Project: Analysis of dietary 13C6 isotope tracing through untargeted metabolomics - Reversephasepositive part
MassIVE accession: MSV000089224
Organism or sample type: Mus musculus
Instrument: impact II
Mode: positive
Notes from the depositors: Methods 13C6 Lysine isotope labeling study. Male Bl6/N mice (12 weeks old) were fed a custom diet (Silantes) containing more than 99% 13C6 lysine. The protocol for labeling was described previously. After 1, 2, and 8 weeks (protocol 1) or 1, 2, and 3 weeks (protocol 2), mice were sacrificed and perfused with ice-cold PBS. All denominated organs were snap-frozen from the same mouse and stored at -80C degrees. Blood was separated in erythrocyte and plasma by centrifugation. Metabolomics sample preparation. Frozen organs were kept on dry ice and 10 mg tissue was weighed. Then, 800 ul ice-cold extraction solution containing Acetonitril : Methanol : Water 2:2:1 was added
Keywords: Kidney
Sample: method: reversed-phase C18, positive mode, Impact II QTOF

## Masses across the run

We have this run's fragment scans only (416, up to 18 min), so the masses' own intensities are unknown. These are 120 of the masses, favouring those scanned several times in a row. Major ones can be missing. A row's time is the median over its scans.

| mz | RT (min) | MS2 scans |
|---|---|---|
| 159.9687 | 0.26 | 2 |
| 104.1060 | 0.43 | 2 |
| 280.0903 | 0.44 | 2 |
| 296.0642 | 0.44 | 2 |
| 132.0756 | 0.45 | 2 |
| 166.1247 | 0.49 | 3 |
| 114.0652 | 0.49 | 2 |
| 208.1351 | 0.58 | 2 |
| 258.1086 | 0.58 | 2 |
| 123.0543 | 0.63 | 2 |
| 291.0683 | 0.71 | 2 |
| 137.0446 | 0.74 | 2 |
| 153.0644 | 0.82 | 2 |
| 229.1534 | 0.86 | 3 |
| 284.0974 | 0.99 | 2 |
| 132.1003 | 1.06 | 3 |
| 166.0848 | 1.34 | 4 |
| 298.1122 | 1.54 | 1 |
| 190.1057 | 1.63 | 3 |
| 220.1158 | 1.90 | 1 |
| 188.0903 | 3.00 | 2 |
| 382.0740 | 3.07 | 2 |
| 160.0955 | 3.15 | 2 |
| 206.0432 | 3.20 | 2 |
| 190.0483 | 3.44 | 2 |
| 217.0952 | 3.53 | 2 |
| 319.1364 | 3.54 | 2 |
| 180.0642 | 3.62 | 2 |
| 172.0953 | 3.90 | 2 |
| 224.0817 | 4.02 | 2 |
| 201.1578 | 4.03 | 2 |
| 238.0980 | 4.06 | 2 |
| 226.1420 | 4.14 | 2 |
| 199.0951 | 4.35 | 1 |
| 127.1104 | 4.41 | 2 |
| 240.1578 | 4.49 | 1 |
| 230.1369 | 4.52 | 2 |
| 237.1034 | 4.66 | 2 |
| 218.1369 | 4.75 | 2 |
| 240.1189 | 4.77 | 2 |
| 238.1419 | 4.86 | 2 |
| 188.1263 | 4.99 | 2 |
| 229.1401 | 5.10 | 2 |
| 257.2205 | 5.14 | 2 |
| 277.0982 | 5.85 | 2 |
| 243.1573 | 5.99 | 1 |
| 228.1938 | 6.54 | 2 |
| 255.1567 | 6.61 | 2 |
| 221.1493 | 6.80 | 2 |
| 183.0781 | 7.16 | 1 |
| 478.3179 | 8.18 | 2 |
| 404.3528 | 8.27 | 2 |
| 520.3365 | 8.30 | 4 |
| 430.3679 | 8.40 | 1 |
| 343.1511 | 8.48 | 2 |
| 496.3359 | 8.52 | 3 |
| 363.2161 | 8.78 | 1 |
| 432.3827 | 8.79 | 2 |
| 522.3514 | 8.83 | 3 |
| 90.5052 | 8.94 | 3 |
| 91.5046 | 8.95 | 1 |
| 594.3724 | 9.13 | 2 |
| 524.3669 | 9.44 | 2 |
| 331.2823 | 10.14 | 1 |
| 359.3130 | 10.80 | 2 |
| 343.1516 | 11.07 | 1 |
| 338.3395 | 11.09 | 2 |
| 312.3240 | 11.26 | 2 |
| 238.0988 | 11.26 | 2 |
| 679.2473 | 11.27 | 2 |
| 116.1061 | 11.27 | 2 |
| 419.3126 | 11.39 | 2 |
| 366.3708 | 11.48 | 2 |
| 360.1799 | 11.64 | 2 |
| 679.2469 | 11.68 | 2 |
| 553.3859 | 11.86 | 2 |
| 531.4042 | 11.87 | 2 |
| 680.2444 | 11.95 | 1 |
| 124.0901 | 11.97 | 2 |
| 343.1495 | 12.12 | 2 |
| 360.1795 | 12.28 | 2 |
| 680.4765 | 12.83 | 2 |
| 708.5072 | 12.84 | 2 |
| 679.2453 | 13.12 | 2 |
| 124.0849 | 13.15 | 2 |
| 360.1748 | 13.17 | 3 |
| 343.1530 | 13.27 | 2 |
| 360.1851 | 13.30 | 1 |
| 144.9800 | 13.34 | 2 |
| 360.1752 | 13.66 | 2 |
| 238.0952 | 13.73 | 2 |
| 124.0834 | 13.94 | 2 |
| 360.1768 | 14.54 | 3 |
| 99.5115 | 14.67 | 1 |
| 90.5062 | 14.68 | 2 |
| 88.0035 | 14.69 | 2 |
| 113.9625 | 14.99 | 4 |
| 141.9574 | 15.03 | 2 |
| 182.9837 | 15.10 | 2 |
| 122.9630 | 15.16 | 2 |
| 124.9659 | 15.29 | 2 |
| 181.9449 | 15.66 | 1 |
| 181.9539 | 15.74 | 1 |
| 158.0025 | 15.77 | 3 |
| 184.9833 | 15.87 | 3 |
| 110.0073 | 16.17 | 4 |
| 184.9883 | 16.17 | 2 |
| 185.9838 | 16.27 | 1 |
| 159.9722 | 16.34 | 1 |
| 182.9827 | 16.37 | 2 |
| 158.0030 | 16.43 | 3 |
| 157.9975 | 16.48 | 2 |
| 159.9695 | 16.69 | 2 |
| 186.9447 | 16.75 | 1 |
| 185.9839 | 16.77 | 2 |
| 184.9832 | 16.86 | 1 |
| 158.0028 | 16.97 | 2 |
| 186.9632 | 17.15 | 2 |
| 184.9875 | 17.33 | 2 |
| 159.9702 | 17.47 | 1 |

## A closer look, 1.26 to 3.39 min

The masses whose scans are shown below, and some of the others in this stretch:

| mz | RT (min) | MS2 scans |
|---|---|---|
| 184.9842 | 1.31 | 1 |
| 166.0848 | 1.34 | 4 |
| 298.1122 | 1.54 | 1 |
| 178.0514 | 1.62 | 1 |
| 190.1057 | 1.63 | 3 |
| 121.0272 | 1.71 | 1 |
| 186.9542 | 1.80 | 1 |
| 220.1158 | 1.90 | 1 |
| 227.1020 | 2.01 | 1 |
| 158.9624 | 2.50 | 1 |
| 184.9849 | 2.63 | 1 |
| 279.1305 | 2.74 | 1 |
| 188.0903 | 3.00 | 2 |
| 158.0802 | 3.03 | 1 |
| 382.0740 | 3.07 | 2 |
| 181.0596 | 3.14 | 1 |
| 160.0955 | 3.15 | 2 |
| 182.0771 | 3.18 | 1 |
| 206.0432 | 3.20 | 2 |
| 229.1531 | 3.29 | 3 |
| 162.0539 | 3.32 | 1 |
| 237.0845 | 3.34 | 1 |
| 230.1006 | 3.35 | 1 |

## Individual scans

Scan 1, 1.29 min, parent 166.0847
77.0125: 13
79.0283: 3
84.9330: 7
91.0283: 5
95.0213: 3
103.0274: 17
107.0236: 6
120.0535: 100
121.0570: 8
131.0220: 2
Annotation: Tentative composition C9H12NO2+. A better scan would help confirm this. Much of the strong signal is not assigned to this ion.

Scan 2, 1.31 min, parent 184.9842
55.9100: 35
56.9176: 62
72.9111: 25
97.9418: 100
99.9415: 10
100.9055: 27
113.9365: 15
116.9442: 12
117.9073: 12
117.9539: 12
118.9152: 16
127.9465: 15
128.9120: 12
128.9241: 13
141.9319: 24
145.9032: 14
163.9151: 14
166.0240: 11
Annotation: Likely inorganic or metal-containing ion.

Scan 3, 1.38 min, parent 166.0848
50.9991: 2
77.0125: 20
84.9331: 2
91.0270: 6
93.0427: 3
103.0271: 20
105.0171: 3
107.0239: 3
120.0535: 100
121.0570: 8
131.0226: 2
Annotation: Tentative composition C9H12NO2+. A better scan would help confirm this. Much of the strong signal is not assigned to this ion.

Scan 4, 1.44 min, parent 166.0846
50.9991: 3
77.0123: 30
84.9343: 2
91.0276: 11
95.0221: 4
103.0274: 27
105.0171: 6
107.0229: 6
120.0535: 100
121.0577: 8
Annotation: Tentative composition C9H12NO2+. A better scan would help confirm this. Much of the strong signal is not assigned to this ion.

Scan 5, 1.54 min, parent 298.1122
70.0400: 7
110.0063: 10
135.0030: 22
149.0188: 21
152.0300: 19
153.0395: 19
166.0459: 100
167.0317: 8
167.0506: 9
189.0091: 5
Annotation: Tentative composition C11H16N5O5+.
Assigned peaks: 135.0030 C2H3N2O5+; 149.0188 C3H5N2O5+; 153.0395 C5H5N4O2+; 166.0459 C3H8N3O5+

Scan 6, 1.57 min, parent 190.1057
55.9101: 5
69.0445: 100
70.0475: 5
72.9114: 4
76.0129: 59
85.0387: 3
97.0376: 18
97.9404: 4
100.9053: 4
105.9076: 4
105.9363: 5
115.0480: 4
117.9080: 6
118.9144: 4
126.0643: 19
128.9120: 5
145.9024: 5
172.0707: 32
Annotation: No annotation.

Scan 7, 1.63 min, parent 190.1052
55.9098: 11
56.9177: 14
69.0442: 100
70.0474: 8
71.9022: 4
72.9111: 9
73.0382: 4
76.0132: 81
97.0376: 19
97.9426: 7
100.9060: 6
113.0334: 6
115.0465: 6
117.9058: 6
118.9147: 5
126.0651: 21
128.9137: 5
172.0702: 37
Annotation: Not annotated.

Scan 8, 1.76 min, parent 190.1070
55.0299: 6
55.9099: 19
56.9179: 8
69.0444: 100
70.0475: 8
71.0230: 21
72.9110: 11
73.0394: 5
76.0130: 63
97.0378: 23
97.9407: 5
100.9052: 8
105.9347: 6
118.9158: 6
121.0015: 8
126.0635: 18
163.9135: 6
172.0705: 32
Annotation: No annotation.

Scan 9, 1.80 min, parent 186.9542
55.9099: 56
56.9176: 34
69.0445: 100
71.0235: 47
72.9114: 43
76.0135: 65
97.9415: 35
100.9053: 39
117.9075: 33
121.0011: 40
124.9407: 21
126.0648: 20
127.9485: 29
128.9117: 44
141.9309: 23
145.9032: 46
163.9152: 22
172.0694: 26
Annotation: Likely inorganic or metal-containing ion.

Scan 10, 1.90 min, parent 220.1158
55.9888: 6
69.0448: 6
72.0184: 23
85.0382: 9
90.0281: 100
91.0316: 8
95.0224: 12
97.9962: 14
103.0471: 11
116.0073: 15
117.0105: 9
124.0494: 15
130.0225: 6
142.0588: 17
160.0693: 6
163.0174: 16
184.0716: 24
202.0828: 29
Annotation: Tentative composition C9H18NO5+. A better scan would help confirm this. Much of the strong signal is not assigned to this ion.

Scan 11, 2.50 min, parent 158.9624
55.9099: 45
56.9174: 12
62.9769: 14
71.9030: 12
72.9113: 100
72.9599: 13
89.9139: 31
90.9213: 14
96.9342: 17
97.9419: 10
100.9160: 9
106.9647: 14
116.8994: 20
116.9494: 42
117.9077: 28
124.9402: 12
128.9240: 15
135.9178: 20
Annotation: Likely salt cluster ion.

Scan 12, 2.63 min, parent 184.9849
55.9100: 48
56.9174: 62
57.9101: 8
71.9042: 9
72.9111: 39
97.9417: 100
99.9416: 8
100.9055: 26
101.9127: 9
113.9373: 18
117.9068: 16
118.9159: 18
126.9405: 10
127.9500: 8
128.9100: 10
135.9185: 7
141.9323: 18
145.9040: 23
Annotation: Likely inorganic or metal-containing ion.

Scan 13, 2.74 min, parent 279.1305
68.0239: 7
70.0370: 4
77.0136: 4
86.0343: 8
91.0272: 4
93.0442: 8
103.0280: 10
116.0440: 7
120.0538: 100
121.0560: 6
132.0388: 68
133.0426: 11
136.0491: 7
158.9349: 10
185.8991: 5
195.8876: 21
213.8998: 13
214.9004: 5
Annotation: Unassigned.

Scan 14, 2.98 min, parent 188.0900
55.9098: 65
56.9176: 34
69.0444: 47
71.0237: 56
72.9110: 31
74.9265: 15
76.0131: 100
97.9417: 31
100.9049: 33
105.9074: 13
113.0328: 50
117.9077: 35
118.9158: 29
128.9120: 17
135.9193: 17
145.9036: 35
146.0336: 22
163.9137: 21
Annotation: Not annotated.

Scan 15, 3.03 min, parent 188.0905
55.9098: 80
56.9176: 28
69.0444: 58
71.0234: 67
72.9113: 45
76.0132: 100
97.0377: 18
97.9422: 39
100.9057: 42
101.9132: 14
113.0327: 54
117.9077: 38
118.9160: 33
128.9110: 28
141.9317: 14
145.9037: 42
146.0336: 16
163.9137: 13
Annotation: Unknown.

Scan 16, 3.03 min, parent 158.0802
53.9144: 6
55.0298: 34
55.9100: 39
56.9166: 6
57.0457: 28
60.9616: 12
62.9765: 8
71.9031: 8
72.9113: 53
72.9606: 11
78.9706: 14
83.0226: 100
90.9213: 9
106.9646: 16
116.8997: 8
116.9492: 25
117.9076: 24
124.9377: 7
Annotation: Tentative composition C7H12NO3+. Much of the strong signal is not assigned to this ion.

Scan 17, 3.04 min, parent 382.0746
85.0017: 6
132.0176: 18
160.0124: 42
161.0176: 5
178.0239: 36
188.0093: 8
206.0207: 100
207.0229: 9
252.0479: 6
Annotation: Tentative composition C16H16NO10+. A better scan would help confirm this.
Assigned peaks: 206.0207 C10H6O5+•

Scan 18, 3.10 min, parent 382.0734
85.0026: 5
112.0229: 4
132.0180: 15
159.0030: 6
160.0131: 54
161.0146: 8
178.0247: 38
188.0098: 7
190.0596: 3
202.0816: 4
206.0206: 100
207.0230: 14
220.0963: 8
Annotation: Tentative composition C16H16NO10+. A better scan would help confirm this.
Assigned peaks: 112.0229 CH6NO5+; 178.0247 C9H6O4+•; 206.0206 C10H6O5+•; 220.0963 C12H14NO3+

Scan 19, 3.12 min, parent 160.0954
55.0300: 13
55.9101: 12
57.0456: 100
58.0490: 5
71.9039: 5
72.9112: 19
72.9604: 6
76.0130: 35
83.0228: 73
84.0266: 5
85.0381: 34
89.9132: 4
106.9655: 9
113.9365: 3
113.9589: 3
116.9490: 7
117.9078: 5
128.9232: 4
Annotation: Tentative composition C7H14NO3+. Much of the strong signal is not assigned to this ion.

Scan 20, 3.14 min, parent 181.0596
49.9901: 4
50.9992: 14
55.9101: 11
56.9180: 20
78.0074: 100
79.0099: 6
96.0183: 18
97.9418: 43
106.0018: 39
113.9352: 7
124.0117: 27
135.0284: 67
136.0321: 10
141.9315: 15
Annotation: Tentative composition C8H9N2O3+. Much of the strong signal is not assigned to this ion.

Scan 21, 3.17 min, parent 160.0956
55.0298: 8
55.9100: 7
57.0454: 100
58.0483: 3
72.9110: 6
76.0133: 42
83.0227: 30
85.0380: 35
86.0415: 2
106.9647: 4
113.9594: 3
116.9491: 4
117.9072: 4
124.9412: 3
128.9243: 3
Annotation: Tentative composition C7H14NO3+. Much of the strong signal is not assigned to this ion.

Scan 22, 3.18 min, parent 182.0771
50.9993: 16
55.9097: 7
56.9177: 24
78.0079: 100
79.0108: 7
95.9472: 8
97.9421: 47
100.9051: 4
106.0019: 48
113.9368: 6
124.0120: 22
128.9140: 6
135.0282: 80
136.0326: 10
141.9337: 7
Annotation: C7H13NNaO3+; most likely C7H13NO3 as [M+Na]+. No structure assigned. Another ion of the same compound would help confirm this.

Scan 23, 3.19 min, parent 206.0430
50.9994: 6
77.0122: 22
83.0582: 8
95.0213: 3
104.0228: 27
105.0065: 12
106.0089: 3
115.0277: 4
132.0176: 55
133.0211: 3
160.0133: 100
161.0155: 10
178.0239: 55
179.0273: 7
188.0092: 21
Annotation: Composition C10H8NO4+; not identified further. A better scan would help confirm this. Much of the strong signal is not assigned to this ion.

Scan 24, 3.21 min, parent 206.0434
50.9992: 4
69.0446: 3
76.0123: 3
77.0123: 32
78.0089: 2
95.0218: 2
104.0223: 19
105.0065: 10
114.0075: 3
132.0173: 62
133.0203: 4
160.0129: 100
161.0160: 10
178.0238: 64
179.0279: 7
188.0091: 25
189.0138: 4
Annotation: Composition C10H8NO4+; not identified further. A better scan would help confirm this. Much of the strong signal is not assigned to this ion.

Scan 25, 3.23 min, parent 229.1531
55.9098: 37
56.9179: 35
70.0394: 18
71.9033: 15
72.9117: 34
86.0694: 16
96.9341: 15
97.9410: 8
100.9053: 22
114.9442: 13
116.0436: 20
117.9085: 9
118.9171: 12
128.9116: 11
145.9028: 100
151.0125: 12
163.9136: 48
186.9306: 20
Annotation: Composition C11H21N2O3+; not identified further. A better scan would help confirm this. Much of the strong signal is not assigned to this ion.

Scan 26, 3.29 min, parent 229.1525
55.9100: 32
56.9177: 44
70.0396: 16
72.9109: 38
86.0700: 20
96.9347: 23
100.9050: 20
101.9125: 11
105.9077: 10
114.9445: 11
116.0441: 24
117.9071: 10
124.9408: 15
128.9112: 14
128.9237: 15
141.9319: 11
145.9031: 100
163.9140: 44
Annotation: Composition C11H21N2O3+; not identified further. A better scan would help confirm this. Much of the strong signal is not assigned to this ion.

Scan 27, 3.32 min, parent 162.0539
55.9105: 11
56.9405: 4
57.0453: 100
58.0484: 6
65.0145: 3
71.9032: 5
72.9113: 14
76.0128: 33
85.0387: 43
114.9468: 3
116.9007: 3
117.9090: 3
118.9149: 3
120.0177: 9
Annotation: Not annotated.

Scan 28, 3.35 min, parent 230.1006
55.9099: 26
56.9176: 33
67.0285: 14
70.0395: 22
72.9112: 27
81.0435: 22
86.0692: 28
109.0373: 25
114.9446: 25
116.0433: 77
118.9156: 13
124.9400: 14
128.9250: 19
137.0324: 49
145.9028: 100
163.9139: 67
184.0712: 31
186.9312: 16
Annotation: Unknown.

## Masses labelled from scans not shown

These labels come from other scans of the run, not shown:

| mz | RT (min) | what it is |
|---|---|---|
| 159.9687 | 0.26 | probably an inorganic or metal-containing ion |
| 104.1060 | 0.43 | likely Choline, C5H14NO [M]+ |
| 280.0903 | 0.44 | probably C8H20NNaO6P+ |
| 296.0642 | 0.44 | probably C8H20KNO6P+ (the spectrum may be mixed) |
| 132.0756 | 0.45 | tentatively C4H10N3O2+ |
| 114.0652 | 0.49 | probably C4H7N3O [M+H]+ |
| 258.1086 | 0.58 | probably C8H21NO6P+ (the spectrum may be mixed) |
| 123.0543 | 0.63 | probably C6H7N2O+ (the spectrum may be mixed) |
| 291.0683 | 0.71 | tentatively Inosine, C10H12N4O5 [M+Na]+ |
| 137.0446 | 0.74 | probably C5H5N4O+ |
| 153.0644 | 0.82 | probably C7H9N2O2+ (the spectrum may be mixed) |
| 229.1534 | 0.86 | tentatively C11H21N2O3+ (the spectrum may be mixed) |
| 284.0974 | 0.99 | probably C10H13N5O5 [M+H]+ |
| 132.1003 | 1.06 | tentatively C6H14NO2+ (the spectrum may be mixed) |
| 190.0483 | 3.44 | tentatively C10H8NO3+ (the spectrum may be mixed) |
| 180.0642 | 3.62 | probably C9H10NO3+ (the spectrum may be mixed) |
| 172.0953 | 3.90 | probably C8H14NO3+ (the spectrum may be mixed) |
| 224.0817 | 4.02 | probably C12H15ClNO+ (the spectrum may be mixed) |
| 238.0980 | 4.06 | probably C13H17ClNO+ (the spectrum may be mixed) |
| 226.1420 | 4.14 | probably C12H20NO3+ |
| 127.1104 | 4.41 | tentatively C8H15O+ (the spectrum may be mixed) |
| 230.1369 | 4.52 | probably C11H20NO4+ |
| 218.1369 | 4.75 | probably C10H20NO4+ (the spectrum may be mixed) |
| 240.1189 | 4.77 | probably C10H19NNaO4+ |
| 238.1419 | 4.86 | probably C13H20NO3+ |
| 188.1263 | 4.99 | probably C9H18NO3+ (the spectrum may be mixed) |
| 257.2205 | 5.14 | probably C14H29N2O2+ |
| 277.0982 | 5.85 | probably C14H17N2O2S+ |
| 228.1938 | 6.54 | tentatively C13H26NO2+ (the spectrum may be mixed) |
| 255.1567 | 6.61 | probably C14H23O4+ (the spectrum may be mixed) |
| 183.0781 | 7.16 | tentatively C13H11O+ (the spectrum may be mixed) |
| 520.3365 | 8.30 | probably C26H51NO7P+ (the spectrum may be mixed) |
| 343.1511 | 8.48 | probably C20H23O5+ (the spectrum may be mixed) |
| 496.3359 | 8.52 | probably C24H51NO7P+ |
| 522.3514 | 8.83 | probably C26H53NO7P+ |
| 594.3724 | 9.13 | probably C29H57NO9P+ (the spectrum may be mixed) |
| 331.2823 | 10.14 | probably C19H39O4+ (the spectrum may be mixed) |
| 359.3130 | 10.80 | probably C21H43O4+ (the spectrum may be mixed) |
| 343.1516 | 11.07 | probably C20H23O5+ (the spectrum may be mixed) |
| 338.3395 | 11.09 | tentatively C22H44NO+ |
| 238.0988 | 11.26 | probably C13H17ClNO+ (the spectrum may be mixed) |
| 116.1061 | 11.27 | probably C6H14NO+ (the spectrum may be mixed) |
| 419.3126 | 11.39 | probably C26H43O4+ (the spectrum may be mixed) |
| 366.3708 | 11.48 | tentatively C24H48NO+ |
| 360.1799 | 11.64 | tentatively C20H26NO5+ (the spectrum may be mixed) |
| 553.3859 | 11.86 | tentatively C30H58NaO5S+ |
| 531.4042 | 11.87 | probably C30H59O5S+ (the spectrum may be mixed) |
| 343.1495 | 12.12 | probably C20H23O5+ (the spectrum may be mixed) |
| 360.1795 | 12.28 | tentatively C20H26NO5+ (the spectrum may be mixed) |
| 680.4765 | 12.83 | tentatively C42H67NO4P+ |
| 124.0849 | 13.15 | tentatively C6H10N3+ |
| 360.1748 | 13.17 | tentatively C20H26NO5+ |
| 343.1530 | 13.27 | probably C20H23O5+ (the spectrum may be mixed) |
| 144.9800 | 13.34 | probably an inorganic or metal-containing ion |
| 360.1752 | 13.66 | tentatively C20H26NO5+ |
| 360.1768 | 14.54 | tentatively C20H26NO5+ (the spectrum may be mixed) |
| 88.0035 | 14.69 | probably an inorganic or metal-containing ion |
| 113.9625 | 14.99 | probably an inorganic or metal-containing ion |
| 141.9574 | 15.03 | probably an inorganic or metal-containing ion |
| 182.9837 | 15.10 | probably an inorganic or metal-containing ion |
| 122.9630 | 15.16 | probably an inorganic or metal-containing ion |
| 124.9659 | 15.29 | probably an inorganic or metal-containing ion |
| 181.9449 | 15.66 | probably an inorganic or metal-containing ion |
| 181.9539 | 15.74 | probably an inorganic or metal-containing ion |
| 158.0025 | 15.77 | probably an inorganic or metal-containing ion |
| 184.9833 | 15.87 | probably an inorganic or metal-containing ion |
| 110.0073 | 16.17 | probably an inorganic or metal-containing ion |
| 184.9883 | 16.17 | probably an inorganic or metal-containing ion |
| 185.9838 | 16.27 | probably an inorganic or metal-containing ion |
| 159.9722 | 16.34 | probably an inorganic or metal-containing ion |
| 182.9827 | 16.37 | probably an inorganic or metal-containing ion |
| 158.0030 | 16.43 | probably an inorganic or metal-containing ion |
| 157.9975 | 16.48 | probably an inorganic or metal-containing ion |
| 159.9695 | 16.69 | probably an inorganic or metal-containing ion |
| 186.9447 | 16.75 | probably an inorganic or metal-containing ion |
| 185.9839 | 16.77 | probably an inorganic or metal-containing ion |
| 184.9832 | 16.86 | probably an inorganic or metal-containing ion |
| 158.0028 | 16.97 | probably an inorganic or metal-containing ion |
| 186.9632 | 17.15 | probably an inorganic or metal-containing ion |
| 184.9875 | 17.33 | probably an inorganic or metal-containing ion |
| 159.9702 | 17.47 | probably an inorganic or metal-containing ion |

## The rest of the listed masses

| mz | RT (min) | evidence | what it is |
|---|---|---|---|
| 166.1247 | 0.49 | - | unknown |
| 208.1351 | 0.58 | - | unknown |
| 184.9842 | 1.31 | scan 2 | probably an inorganic or metal-containing ion |
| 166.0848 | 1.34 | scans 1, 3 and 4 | tentatively C9H12NO2+ (the spectrum may be mixed) |
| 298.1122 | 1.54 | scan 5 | tentatively C11H16N5O5+ |
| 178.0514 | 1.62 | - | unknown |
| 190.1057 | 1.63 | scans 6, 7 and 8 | unknown |
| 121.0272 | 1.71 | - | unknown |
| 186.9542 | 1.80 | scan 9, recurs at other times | probably an inorganic or metal-containing ion (perhaps background, or a peak's tail) |
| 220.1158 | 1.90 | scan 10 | tentatively C9H18NO5+ (the spectrum may be mixed) |
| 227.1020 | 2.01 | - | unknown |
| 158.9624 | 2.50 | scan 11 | probably a salt cluster ion |
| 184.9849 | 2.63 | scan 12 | probably an inorganic or metal-containing ion |
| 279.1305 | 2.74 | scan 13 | unknown |
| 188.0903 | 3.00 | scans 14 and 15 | unknown |
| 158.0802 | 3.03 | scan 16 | tentatively C7H12NO3+ (the spectrum may be mixed) |
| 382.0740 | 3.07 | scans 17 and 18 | tentatively C16H16NO10+ |
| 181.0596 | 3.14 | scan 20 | tentatively C8H9N2O3+ (the spectrum may be mixed) |
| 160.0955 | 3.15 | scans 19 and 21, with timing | probably [M+H]+ of the molecule that gives 182.0771 (C7H13NO3) |
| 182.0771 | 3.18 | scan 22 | probably C7H13NO3 [M+Na]+ |
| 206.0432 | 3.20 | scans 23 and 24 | probably C10H8NO4+ (the spectrum may be mixed) |
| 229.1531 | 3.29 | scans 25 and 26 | probably C11H21N2O3+ (the spectrum may be mixed) |
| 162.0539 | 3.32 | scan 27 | unknown |
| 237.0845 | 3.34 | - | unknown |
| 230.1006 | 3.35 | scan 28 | unknown |
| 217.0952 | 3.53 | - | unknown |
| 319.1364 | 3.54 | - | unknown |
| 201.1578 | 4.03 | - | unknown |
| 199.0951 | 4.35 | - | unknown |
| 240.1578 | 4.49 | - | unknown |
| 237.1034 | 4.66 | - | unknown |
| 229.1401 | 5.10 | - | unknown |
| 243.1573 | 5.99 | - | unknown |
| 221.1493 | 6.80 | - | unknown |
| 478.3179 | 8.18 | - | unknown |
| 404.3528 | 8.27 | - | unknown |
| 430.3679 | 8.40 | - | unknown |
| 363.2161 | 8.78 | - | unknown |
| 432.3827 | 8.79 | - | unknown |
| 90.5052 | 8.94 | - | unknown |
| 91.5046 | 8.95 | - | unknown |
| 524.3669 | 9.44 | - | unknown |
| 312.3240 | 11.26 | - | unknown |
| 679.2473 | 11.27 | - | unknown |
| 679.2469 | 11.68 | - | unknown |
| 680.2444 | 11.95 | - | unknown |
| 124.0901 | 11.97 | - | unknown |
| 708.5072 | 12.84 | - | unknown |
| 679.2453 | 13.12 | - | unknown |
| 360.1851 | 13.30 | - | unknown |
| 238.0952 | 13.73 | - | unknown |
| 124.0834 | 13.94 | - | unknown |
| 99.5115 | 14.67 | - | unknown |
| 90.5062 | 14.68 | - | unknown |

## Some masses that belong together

- At 3.18 min, 2 masses probably come from one molecule, C7H13NO3: 182.0771 [M+Na]+ and 160.0955 [M+H]+.